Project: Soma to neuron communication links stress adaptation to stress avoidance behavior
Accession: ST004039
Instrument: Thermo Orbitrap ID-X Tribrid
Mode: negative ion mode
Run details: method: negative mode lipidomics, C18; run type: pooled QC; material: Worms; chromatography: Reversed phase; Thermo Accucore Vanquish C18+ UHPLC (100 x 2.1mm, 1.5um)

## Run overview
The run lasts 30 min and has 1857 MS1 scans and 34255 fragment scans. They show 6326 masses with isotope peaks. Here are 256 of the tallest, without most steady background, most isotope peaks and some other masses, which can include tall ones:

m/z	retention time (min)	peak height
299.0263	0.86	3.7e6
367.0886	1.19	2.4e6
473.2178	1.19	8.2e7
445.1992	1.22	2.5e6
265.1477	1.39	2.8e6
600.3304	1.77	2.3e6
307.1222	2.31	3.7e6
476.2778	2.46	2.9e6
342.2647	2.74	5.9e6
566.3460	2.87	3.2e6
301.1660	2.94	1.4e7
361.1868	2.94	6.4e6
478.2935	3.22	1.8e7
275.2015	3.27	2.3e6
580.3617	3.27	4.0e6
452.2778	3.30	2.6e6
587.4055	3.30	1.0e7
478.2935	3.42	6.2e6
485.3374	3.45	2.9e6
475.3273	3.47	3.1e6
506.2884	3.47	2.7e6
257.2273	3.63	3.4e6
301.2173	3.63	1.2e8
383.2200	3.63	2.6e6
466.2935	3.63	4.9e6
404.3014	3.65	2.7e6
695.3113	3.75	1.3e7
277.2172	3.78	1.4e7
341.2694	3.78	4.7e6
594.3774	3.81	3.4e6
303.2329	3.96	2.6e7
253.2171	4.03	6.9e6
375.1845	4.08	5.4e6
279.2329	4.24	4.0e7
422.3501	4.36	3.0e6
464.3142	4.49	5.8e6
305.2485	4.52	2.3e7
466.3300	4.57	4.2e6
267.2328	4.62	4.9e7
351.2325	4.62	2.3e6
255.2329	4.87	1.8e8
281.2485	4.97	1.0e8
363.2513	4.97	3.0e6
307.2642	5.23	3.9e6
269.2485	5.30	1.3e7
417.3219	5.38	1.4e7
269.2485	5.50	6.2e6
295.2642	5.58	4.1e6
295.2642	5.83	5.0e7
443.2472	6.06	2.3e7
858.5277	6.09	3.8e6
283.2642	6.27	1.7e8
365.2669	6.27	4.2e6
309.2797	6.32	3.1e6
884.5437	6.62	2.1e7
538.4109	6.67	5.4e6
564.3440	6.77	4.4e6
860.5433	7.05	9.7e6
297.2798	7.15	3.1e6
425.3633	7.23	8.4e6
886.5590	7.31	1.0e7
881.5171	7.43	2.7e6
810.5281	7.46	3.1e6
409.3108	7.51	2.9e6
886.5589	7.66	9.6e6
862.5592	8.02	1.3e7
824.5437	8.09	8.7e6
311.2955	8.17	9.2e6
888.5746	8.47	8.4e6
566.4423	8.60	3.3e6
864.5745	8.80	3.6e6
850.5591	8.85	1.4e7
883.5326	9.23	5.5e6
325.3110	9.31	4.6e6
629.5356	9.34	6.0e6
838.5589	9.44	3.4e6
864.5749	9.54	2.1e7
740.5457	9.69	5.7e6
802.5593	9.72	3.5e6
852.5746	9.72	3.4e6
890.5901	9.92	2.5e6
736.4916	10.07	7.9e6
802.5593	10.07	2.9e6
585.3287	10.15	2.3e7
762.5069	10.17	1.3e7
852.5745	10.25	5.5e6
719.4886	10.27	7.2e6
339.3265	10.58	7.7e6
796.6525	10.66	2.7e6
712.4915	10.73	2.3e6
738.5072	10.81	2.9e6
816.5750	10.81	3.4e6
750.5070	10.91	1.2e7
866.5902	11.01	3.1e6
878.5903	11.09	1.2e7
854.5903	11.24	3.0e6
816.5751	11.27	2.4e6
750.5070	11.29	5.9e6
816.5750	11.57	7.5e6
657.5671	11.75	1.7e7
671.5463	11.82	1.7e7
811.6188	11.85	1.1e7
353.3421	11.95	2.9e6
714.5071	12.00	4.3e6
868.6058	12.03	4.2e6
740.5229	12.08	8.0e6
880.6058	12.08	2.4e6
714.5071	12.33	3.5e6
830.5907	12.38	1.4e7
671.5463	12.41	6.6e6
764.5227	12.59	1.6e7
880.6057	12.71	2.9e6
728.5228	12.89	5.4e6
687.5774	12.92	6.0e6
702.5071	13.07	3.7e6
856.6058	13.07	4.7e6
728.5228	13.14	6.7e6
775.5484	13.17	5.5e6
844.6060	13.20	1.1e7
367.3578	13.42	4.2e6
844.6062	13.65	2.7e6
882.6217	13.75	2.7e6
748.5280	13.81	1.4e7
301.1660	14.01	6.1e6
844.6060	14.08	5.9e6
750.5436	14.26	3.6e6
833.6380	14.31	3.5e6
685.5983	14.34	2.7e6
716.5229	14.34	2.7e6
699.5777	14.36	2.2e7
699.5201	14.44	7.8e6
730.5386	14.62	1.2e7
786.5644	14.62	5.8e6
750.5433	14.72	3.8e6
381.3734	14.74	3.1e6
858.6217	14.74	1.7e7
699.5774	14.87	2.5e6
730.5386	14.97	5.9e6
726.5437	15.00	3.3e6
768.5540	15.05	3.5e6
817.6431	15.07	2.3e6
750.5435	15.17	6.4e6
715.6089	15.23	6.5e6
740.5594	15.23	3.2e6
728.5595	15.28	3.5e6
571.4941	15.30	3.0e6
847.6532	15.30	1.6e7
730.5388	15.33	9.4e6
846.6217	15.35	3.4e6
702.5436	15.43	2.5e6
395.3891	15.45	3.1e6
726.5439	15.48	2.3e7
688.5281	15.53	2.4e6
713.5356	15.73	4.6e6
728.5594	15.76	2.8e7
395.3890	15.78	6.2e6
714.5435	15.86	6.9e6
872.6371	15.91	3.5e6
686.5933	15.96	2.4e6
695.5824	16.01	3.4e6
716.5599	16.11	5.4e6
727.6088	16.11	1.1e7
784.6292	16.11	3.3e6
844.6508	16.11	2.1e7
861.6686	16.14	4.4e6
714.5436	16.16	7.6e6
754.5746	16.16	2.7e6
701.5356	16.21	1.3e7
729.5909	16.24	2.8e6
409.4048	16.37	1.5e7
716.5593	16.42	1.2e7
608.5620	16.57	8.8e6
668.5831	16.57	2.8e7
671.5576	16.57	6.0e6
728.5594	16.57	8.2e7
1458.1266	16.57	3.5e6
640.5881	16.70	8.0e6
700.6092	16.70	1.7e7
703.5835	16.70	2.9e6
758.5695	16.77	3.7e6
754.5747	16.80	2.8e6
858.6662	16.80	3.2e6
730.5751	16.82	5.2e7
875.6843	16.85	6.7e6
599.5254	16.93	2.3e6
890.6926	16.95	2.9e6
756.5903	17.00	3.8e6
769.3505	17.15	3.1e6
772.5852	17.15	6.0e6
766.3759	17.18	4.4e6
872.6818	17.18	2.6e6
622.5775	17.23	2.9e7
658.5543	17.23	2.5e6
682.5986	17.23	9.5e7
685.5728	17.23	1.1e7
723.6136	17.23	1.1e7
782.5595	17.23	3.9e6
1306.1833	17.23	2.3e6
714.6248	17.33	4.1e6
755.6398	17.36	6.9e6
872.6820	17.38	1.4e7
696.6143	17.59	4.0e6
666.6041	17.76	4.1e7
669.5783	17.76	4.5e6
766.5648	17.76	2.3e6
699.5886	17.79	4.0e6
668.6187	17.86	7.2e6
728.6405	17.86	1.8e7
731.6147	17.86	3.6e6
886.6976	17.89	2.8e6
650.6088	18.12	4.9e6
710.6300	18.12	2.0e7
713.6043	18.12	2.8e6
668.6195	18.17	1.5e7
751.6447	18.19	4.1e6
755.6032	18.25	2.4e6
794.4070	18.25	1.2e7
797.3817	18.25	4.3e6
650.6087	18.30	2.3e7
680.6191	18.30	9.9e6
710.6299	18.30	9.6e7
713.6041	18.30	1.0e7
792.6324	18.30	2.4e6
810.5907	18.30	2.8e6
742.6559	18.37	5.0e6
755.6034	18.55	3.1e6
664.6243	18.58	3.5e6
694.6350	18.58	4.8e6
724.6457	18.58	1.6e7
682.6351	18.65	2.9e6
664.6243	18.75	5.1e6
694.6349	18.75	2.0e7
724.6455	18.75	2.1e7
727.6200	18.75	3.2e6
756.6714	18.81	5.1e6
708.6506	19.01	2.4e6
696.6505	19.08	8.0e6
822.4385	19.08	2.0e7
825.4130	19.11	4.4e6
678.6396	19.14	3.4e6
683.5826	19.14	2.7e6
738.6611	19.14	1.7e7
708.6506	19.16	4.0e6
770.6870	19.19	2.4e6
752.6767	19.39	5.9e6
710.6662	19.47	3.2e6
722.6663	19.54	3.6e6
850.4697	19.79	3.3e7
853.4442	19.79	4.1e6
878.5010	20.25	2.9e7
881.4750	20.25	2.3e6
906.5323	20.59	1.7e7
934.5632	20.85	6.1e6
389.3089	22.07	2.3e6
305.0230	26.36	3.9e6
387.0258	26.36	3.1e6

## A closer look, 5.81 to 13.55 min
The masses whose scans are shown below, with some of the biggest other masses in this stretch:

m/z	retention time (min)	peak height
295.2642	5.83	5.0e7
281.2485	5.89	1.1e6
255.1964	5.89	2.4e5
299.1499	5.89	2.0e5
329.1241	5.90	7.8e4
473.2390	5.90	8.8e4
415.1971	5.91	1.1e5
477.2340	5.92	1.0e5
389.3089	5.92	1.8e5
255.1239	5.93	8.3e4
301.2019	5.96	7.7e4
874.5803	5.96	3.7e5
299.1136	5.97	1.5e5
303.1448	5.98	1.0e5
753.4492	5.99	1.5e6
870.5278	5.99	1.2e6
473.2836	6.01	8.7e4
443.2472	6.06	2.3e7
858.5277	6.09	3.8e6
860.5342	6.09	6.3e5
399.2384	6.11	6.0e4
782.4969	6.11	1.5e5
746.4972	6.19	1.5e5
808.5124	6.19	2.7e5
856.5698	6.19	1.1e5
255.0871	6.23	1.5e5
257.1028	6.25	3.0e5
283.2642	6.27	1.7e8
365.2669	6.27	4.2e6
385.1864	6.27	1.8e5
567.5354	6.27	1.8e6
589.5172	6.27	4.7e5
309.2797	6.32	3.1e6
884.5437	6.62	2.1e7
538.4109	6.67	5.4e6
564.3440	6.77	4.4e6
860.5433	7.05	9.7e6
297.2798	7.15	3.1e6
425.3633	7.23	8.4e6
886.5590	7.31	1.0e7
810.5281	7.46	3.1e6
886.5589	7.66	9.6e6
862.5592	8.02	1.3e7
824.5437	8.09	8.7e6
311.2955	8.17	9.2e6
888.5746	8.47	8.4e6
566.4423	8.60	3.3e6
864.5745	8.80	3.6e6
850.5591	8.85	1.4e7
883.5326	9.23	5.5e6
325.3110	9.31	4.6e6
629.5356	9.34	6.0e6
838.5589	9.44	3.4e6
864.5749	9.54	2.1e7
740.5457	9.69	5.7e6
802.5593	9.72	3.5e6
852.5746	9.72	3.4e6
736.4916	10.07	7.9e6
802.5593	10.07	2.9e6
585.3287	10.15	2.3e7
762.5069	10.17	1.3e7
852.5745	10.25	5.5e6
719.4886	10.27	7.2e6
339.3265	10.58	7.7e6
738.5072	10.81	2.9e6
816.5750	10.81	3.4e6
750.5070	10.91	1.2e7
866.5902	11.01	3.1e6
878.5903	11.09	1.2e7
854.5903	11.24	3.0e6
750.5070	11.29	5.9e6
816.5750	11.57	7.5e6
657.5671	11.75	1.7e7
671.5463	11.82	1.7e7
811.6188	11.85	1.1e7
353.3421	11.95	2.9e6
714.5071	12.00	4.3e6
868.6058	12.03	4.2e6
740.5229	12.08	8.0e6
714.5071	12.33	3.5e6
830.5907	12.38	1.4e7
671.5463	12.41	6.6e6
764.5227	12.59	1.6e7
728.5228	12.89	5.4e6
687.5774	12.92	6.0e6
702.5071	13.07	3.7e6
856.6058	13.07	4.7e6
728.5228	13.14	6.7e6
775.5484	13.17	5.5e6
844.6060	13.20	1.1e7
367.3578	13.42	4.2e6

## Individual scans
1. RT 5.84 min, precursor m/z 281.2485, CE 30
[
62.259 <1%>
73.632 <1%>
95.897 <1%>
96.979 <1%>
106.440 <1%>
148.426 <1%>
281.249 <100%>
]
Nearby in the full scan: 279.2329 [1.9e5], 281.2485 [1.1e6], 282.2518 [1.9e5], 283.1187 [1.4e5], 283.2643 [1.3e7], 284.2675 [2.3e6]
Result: Ion formula probably C18H33O2-. A better scan would help confirm this.

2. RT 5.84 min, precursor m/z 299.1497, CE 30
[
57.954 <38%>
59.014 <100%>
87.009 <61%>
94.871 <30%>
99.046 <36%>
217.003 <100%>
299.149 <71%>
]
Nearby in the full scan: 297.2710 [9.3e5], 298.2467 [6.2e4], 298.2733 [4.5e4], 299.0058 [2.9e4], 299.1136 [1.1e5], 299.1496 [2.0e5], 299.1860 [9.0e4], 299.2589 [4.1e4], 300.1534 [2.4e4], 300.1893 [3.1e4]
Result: Ion formula probably C15H23O6-. A better scan would help confirm this. The spectrum may be mixed.
Assigned peaks:
- 299.149 C15H23O6- (precursor)
- 99.046 C5H7O2-
- 87.009 C3H3O3-
- 59.014 C2H3O2-

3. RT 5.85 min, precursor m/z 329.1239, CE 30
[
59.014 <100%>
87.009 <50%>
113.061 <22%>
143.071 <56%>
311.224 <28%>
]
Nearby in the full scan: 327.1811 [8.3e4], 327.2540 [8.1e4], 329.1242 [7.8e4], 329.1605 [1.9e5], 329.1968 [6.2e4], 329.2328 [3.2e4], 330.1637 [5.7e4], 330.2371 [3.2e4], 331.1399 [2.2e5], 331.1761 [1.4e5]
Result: Ion formula probably C15H21O8-. A better scan would help confirm this. The spectrum may be mixed.
Assigned peaks:
- 143.071 C7H11O3-
- 113.061 C6H9O2-
- 87.009 C3H3O3-
- 59.014 C2H3O2-

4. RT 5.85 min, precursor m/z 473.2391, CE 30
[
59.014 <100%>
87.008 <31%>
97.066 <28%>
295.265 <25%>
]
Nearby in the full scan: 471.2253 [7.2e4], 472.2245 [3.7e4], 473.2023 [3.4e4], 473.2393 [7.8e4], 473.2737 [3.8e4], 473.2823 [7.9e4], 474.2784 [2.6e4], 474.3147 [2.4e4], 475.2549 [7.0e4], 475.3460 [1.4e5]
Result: Ion formula probably C23H37O10-. A better scan would help confirm this. The spectrum may be mixed.
Assigned peaks:
- 295.265 C19H35O2-
- 97.066 C6H9O-
- 87.008 C3H3O3-
- 59.014 C2H3O2-

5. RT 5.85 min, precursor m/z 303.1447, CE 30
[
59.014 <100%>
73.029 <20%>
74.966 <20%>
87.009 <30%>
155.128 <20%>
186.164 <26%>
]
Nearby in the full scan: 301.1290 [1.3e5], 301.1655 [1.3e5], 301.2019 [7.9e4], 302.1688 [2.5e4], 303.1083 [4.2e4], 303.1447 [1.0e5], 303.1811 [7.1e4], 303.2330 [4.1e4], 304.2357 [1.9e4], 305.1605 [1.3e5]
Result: Ion formula probably C14H23O7-. The spectrum may be mixed.
Assigned peaks:
- 87.009 C3H3O3-
- 73.029 C3H5O2-
- 59.014 C2H3O2-

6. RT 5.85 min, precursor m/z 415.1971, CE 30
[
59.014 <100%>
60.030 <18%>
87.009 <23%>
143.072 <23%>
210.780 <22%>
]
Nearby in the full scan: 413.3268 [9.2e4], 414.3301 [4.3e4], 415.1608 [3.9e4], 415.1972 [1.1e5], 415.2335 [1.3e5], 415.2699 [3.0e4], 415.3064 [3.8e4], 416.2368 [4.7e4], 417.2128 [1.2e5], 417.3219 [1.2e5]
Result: Ion formula C20H31O9-; adduct and structure open. A better scan would help confirm this. The spectrum may be mixed.
Assigned peaks:
- 143.072 C7H11O3-
- 87.009 C3H3O3-
- 59.014 C2H3O2-

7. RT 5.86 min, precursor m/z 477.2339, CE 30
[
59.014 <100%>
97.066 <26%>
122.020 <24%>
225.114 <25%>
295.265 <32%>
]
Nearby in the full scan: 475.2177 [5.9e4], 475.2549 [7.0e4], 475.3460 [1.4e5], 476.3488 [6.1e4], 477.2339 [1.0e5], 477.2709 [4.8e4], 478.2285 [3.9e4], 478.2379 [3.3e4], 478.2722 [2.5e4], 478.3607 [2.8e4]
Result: Ion formula C22H37O11-; adduct and structure open. A better scan would help confirm this.
Assigned peaks:
- 225.114 C12H17O4-
- 97.066 C6H9O-
- 59.014 C2H3O2-

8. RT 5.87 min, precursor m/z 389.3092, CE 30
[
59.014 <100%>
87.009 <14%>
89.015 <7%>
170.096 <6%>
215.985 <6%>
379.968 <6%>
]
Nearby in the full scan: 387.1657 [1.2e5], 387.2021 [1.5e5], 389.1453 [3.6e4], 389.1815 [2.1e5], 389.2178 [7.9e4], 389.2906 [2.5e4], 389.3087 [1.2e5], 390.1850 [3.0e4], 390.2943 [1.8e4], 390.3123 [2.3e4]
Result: Candidate ion formulas, none certain: C22H45O3S- 0.17. The spectrum may be mixed.

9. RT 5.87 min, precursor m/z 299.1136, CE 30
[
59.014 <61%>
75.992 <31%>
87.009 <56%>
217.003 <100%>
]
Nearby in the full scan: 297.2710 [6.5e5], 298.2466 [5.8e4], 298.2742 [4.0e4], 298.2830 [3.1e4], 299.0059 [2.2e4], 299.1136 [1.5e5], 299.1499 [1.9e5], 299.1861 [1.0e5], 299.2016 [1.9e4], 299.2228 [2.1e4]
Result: Ion formula probably C14H19O7-. A better scan would help confirm this. The spectrum may be mixed.

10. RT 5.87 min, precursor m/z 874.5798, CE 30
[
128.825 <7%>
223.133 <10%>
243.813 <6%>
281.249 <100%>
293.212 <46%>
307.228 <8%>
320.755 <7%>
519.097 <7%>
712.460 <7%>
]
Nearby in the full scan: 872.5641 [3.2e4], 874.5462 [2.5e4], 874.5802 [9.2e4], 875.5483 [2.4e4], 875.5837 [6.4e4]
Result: Probably PC 36:3;O2, C44H82NO10P, as [M+CH3COO]-.
Assigned peaks:
- 307.228 C19H31O3-
- 293.212 C18H29O3-
- 281.249 C18H33O2-
- 223.133 C13H19O3-

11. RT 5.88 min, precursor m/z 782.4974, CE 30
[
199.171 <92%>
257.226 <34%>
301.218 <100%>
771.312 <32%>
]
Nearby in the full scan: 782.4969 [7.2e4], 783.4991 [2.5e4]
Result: Ion formula probably C42H73NO10P-. A better scan would help confirm this.
Assigned peaks:
- 301.218 C20H29O2-
- 199.171 C12H23O2-

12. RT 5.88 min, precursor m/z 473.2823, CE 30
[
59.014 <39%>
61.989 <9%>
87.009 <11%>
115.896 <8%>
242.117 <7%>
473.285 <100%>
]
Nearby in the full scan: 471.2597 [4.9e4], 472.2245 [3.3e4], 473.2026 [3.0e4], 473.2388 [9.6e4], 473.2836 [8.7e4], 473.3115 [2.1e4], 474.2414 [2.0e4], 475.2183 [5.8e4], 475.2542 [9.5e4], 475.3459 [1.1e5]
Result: No confident match or formula. The spectrum may be mixed.

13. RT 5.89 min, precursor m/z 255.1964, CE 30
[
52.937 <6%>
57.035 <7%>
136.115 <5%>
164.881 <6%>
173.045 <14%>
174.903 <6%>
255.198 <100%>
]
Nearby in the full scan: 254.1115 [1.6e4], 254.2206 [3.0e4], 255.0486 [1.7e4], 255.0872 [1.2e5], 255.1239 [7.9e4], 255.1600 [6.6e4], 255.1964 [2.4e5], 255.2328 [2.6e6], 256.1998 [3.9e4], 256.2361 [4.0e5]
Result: Ion formula probably C15H27O3-. A better scan would help confirm this. The spectrum may be mixed.

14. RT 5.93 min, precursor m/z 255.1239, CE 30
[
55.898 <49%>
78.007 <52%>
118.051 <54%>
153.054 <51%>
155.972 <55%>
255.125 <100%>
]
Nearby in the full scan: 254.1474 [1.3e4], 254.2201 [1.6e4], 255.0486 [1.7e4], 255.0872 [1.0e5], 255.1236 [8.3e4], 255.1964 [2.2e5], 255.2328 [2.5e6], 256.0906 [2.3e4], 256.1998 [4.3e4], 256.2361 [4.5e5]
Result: Ion formula probably C13H19O5-. A better scan would help confirm this. The spectrum may be mixed.

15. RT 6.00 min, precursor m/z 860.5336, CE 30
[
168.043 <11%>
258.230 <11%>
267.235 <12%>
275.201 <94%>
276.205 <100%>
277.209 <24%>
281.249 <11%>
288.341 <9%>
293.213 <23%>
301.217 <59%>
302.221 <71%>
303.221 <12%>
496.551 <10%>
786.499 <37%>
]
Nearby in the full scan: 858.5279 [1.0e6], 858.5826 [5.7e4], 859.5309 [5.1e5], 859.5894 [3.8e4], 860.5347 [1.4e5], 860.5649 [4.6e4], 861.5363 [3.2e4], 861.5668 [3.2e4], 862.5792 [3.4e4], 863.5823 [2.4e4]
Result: Ion formula probably C48H77NO10P-. What was isolated is the M+2 isotope of that ion.

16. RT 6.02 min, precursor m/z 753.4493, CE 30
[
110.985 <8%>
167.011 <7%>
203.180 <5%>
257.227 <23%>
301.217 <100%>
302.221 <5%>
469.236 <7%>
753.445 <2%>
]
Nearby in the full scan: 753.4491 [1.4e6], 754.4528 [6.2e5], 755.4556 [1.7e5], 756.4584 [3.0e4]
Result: C44H67O8P, seen as [M-H]-: *OCC(COP(=O)(O)OC)O* with * = 2 chains, 40:10 in total. Sum composition; the individual chains are not resolved.
Assigned peaks:
- 753.445 C44H66O8P- (precursor)
- 469.236 C24H38O7P-
- 301.217 C20H29O2-
- 257.227 C19H29-
- 203.180 C15H23-
- 167.011 C4H8O5P-

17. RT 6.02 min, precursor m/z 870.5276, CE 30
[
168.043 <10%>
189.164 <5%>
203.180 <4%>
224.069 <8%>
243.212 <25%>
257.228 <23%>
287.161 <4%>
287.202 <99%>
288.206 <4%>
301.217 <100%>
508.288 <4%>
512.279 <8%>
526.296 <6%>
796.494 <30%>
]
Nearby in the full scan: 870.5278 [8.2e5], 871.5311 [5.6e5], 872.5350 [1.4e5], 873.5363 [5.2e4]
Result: The fragments point to phosphatidylcholine: PC 19:5_20:5, C47H74NO8P, [M+CH3COO]-.
Assigned peaks:
- 796.494 C46H71NO8P- loss of C3H6O2
- 512.279 C26H43NO7P-
- 301.217 C20H29O2-
- 287.202 C19H27O2-
- 257.228 C19H29-
- 243.212 C18H27-
- 224.069 C7H15NO5P-
- 189.164 C14H21-
- 168.043 C4H11NO4P-

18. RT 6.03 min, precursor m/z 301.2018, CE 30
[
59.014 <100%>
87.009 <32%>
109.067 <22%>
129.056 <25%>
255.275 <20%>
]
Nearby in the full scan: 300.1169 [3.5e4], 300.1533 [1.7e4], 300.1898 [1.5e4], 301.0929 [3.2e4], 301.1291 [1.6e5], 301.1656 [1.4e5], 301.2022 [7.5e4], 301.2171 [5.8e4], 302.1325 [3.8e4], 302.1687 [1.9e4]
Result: Ion formula C16H29O5-; adduct and structure open.
Assigned peaks:
- 129.056 C6H9O3-
- 87.009 C3H3O3-
- 59.014 C2H3O2-

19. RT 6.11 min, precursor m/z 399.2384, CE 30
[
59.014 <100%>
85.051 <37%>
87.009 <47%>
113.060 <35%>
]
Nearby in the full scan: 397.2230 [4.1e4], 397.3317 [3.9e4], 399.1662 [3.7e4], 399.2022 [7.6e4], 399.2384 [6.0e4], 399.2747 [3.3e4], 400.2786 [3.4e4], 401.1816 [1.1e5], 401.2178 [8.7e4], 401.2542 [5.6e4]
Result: Ion formula C21H35O7-; adduct and structure open.
Assigned peaks:
- 87.009 C3H3O3-
- 59.014 C2H3O2-

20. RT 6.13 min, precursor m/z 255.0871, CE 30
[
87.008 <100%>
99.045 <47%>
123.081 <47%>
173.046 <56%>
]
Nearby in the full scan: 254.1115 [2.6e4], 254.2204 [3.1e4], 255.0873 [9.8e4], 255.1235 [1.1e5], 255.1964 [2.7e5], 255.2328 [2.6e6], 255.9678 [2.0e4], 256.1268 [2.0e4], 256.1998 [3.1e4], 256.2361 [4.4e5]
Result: Ion formula C12H15O6-; adduct and structure open.
Assigned peaks:
- 173.046 C7H9O5- loss of C5H6O
- 123.081 C8H11O-
- 99.045 C5H7O2-
- 87.008 C3H3O3-

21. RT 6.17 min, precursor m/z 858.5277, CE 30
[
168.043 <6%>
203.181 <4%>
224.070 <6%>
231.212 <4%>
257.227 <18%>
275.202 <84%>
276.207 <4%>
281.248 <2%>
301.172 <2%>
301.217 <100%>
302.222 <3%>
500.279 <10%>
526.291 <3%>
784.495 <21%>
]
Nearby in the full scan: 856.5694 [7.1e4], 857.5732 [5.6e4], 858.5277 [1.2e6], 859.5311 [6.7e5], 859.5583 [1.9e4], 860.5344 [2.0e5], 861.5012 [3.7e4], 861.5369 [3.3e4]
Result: Level 3: PC 18:4_20:5 | C46H74NO8P | [M+CH3COO]-.
Assigned peaks:
- 500.279 C25H43NO7P-
- 301.217 C20H29O2-
- 275.202 C18H27O2-
- 257.227 C19H29-
- 231.212 C17H27-
- 224.070 C7H15NO5P-
- 168.043 C4H11NO4P-

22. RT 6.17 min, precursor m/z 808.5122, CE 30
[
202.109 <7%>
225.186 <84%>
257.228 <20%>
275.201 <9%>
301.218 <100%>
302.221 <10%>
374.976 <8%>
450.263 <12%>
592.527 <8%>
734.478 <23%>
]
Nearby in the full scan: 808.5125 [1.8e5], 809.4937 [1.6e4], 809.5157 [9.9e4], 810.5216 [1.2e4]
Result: The fragments point to phosphatidylcholine: PC 14:1_20:5, C42H72NO8P, [M+CH3COO]-.
Assigned peaks:
- 734.478 C41H69NO8P- loss of C3H6O2
- 450.263 C21H41NO7P-
- 301.218 C20H29O2-
- 275.201 C18H27O2-
- 225.186 C14H25O2-
- 202.109 C9H16NO4-

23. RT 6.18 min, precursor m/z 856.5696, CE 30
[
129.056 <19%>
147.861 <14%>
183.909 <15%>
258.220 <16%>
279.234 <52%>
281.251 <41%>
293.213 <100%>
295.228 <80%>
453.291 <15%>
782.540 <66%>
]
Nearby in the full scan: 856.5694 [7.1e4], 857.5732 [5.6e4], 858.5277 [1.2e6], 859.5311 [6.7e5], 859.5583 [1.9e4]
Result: [M+CH3COO]- of PC 36:4;O, C44H80NO9P.
Assigned peaks:
- 295.228 C18H31O3-
- 293.213 C18H29O3-
- 129.056 C6H9O3-

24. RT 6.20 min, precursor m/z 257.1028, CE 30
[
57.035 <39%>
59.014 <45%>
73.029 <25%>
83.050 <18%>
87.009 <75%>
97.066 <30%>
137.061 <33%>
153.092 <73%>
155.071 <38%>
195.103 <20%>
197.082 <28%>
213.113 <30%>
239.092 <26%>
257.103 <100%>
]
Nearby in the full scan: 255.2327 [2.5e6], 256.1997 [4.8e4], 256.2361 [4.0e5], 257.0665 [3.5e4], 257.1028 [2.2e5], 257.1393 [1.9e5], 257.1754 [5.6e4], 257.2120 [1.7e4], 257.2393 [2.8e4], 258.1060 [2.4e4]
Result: Ion formula C12H17O6-; adduct and structure open.
Assigned peaks:
- 257.103 C12H17O6- (precursor)
- 239.092 C12H15O5- loss of H2O
- 213.113 C11H17O4- loss of CO2
- 197.082 C10H13O4- loss of C2H4O2
- 195.103 C11H15O3- loss of CH2O3
- 155.071 C8H11O3-
- 153.092 C9H13O2-
- 137.061 C8H9O2-
- 97.066 C6H9O-
- 87.009 C3H3O3-
- 83.050 C5H7O-
- 73.029 C3H5O2-
- 59.014 C2H3O2-
- 57.035 C3H5O-

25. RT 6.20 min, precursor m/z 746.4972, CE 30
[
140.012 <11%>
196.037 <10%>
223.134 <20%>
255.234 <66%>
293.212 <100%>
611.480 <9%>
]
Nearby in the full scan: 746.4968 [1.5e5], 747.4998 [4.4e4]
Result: [M-H]- of PE 34:2;O2, C39H74NO10P.
Assigned peaks:
- 611.480 C36H68O5P-
- 293.212 C18H29O3-
- 255.234 C16H31O2-
- 223.134 C13H19O3-
- 140.012 C2H7NO4P-

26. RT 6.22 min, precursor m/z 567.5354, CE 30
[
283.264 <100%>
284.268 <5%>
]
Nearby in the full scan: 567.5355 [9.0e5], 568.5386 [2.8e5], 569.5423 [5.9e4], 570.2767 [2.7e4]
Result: Ion formula C36H71O4-; adduct and structure open.
Assigned peaks:
- 283.264 C18H35O2-

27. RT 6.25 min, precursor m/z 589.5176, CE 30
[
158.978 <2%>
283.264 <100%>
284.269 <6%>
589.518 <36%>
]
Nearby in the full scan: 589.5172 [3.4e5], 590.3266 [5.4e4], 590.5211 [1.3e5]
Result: Ion formula C36H70NaO4-; adduct and structure open. This ion alone may not settle the call.
Assigned peaks:
- 589.518 C36H70NaO4- (precursor)
- 283.264 C18H35O2-

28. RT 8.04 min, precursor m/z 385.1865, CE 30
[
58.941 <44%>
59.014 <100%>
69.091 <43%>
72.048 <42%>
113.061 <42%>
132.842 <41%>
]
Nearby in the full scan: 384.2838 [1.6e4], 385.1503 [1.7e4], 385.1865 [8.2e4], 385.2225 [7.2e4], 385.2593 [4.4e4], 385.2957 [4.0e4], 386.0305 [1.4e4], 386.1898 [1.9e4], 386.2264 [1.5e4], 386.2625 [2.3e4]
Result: Ion formula probably C19H29O8-. A better scan would help confirm this. The spectrum may be mixed.

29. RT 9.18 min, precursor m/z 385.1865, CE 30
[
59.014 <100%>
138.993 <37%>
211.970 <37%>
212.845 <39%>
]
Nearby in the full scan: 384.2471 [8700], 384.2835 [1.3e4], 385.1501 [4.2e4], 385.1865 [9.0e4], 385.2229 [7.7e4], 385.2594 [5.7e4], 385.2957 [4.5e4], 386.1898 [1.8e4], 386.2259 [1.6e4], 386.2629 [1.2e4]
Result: Ion formula probably C19H29O8-. A better scan would help confirm this. Some main peaks are unassigned, so the spectrum may be mixed. The spectrum may be mixed.

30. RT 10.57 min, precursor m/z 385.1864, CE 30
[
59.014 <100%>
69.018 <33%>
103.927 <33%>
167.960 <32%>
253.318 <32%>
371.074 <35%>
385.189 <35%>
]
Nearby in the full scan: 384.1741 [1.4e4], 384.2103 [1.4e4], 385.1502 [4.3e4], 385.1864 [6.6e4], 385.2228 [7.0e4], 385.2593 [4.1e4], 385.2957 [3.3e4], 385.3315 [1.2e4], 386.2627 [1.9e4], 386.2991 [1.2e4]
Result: Ion formula C19H29O8-; adduct and structure open. A better scan would help confirm this. The spectrum may be mixed.

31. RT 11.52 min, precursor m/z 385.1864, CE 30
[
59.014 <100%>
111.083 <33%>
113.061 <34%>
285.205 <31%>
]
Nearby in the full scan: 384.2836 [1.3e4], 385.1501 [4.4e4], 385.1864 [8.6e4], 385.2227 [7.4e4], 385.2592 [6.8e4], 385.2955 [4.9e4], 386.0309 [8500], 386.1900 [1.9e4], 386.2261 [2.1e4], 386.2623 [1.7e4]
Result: Ion formula probably C19H29O8-. The spectrum may be mixed.
Assigned peaks:
- 113.061 C6H9O2-
- 59.014 C2H3O2-

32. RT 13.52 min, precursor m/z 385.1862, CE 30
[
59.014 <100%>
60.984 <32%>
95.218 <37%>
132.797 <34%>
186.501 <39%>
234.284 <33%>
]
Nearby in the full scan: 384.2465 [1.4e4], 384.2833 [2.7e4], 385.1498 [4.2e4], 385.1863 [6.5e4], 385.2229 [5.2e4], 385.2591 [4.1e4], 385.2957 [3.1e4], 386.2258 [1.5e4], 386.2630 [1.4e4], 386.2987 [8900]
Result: Ion formula C19H29O8-; adduct and structure open. A better scan would help confirm this. Some main peaks are unassigned, so the spectrum may be mixed. The spectrum may be mixed.

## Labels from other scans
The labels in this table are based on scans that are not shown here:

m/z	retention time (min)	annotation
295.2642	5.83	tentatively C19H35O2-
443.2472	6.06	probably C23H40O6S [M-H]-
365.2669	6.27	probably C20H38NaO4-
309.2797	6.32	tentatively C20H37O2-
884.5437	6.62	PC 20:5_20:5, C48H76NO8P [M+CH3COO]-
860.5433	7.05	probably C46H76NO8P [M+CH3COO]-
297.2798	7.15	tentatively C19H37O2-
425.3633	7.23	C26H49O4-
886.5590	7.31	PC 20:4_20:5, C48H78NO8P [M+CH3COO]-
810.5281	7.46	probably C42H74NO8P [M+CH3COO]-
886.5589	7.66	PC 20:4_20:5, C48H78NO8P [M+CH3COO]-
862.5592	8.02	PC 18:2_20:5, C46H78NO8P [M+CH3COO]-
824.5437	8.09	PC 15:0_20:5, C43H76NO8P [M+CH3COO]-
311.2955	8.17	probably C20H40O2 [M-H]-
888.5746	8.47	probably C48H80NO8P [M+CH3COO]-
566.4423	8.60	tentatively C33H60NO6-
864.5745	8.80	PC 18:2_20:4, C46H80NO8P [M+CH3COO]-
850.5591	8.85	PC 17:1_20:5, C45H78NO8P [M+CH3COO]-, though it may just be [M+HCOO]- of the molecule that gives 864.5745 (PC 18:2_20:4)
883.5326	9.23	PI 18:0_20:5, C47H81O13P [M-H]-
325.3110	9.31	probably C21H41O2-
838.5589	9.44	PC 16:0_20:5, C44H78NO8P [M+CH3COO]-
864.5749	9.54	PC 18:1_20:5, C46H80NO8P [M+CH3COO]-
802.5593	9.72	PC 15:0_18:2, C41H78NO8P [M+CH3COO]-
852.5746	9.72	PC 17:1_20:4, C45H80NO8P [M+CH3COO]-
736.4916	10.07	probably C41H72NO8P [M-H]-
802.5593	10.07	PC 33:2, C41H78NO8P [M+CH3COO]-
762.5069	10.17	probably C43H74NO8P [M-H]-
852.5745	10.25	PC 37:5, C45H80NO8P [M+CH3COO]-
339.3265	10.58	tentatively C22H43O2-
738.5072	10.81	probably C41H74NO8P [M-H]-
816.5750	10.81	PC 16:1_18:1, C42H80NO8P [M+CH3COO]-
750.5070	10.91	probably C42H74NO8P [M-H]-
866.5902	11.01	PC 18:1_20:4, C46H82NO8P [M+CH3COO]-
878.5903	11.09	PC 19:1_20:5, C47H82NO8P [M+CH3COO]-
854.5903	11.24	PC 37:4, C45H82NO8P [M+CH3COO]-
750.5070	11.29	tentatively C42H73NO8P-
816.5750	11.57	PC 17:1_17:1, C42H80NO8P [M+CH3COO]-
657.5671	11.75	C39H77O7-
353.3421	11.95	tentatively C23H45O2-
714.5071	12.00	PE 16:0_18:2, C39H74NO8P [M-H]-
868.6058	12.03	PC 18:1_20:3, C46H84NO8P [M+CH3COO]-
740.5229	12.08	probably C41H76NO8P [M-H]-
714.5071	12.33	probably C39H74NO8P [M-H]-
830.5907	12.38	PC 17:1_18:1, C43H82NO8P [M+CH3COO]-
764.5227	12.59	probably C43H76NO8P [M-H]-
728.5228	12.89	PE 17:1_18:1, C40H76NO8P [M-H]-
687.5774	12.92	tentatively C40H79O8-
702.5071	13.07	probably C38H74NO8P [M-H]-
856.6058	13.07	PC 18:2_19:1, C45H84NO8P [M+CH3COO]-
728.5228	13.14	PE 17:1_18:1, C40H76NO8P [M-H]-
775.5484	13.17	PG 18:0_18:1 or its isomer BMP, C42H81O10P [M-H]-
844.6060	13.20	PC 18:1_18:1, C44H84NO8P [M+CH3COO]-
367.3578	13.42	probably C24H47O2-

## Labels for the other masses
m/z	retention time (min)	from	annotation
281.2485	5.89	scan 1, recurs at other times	tentatively C18H33O2- (perhaps background, or a peak's tail)
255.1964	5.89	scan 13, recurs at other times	tentatively C15H27O3- (the spectrum may be mixed) (perhaps background, or a peak's tail)
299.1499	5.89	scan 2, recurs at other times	tentatively C15H23O6- (the spectrum may be mixed) (perhaps background, or a peak's tail)
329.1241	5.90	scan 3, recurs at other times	tentatively C15H21O8- (the spectrum may be mixed) (perhaps background, or a peak's tail)
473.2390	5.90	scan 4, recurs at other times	tentatively C23H37O10- (the spectrum may be mixed) (perhaps background, or a peak's tail)
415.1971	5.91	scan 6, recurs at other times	probably C20H31O9- (the spectrum may be mixed) (perhaps background, or a peak's tail)
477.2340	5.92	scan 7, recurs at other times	probably C22H37O11- (perhaps background, or a peak's tail)
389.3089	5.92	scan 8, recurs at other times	unknown (perhaps background, or a peak's tail)
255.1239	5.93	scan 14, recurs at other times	tentatively C13H19O5- (the spectrum may be mixed) (perhaps background, or a peak's tail)
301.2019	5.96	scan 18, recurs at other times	C16H29O5- (perhaps background, or a peak's tail)
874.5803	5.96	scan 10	likely PC 36:3;O2, C44H82NO10P [M+CH3COO]-
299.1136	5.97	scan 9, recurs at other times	tentatively C14H19O7- (the spectrum may be mixed) (perhaps background, or a peak's tail)
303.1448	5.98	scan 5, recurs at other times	tentatively C14H23O7- (the spectrum may be mixed) (perhaps background, or a peak's tail)
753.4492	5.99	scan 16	probably C44H67O8P [M-H]-
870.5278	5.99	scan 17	PC 19:5_20:5, C47H74NO8P [M+CH3COO]-
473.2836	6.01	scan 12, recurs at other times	unknown (perhaps background, or a peak's tail)
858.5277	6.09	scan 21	PC 18:4_20:5, C46H74NO8P [M+CH3COO]-
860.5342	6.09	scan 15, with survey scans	probably an isotope peak of 858.5277
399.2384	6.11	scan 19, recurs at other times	C21H35O7- (perhaps background, or a peak's tail)
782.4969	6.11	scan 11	tentatively C42H73NO10P-
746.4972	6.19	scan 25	PE 34:2;O2, C39H74NO10P [M-H]-
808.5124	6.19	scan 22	PC 14:1_20:5, C42H72NO8P [M+CH3COO]-
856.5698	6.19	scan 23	PC 36:4;O, C44H80NO9P [M+CH3COO]-
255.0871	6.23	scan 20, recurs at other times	C12H15O6- (perhaps background, or a peak's tail)
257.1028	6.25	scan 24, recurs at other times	C12H17O6- (perhaps background, or a peak's tail)
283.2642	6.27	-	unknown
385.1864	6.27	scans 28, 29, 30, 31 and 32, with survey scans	probably an isotope peak of 383.1891, and not the ion that its scan alone suggests
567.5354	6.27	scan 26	C36H71O4-
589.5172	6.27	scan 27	probably C36H70NaO4-
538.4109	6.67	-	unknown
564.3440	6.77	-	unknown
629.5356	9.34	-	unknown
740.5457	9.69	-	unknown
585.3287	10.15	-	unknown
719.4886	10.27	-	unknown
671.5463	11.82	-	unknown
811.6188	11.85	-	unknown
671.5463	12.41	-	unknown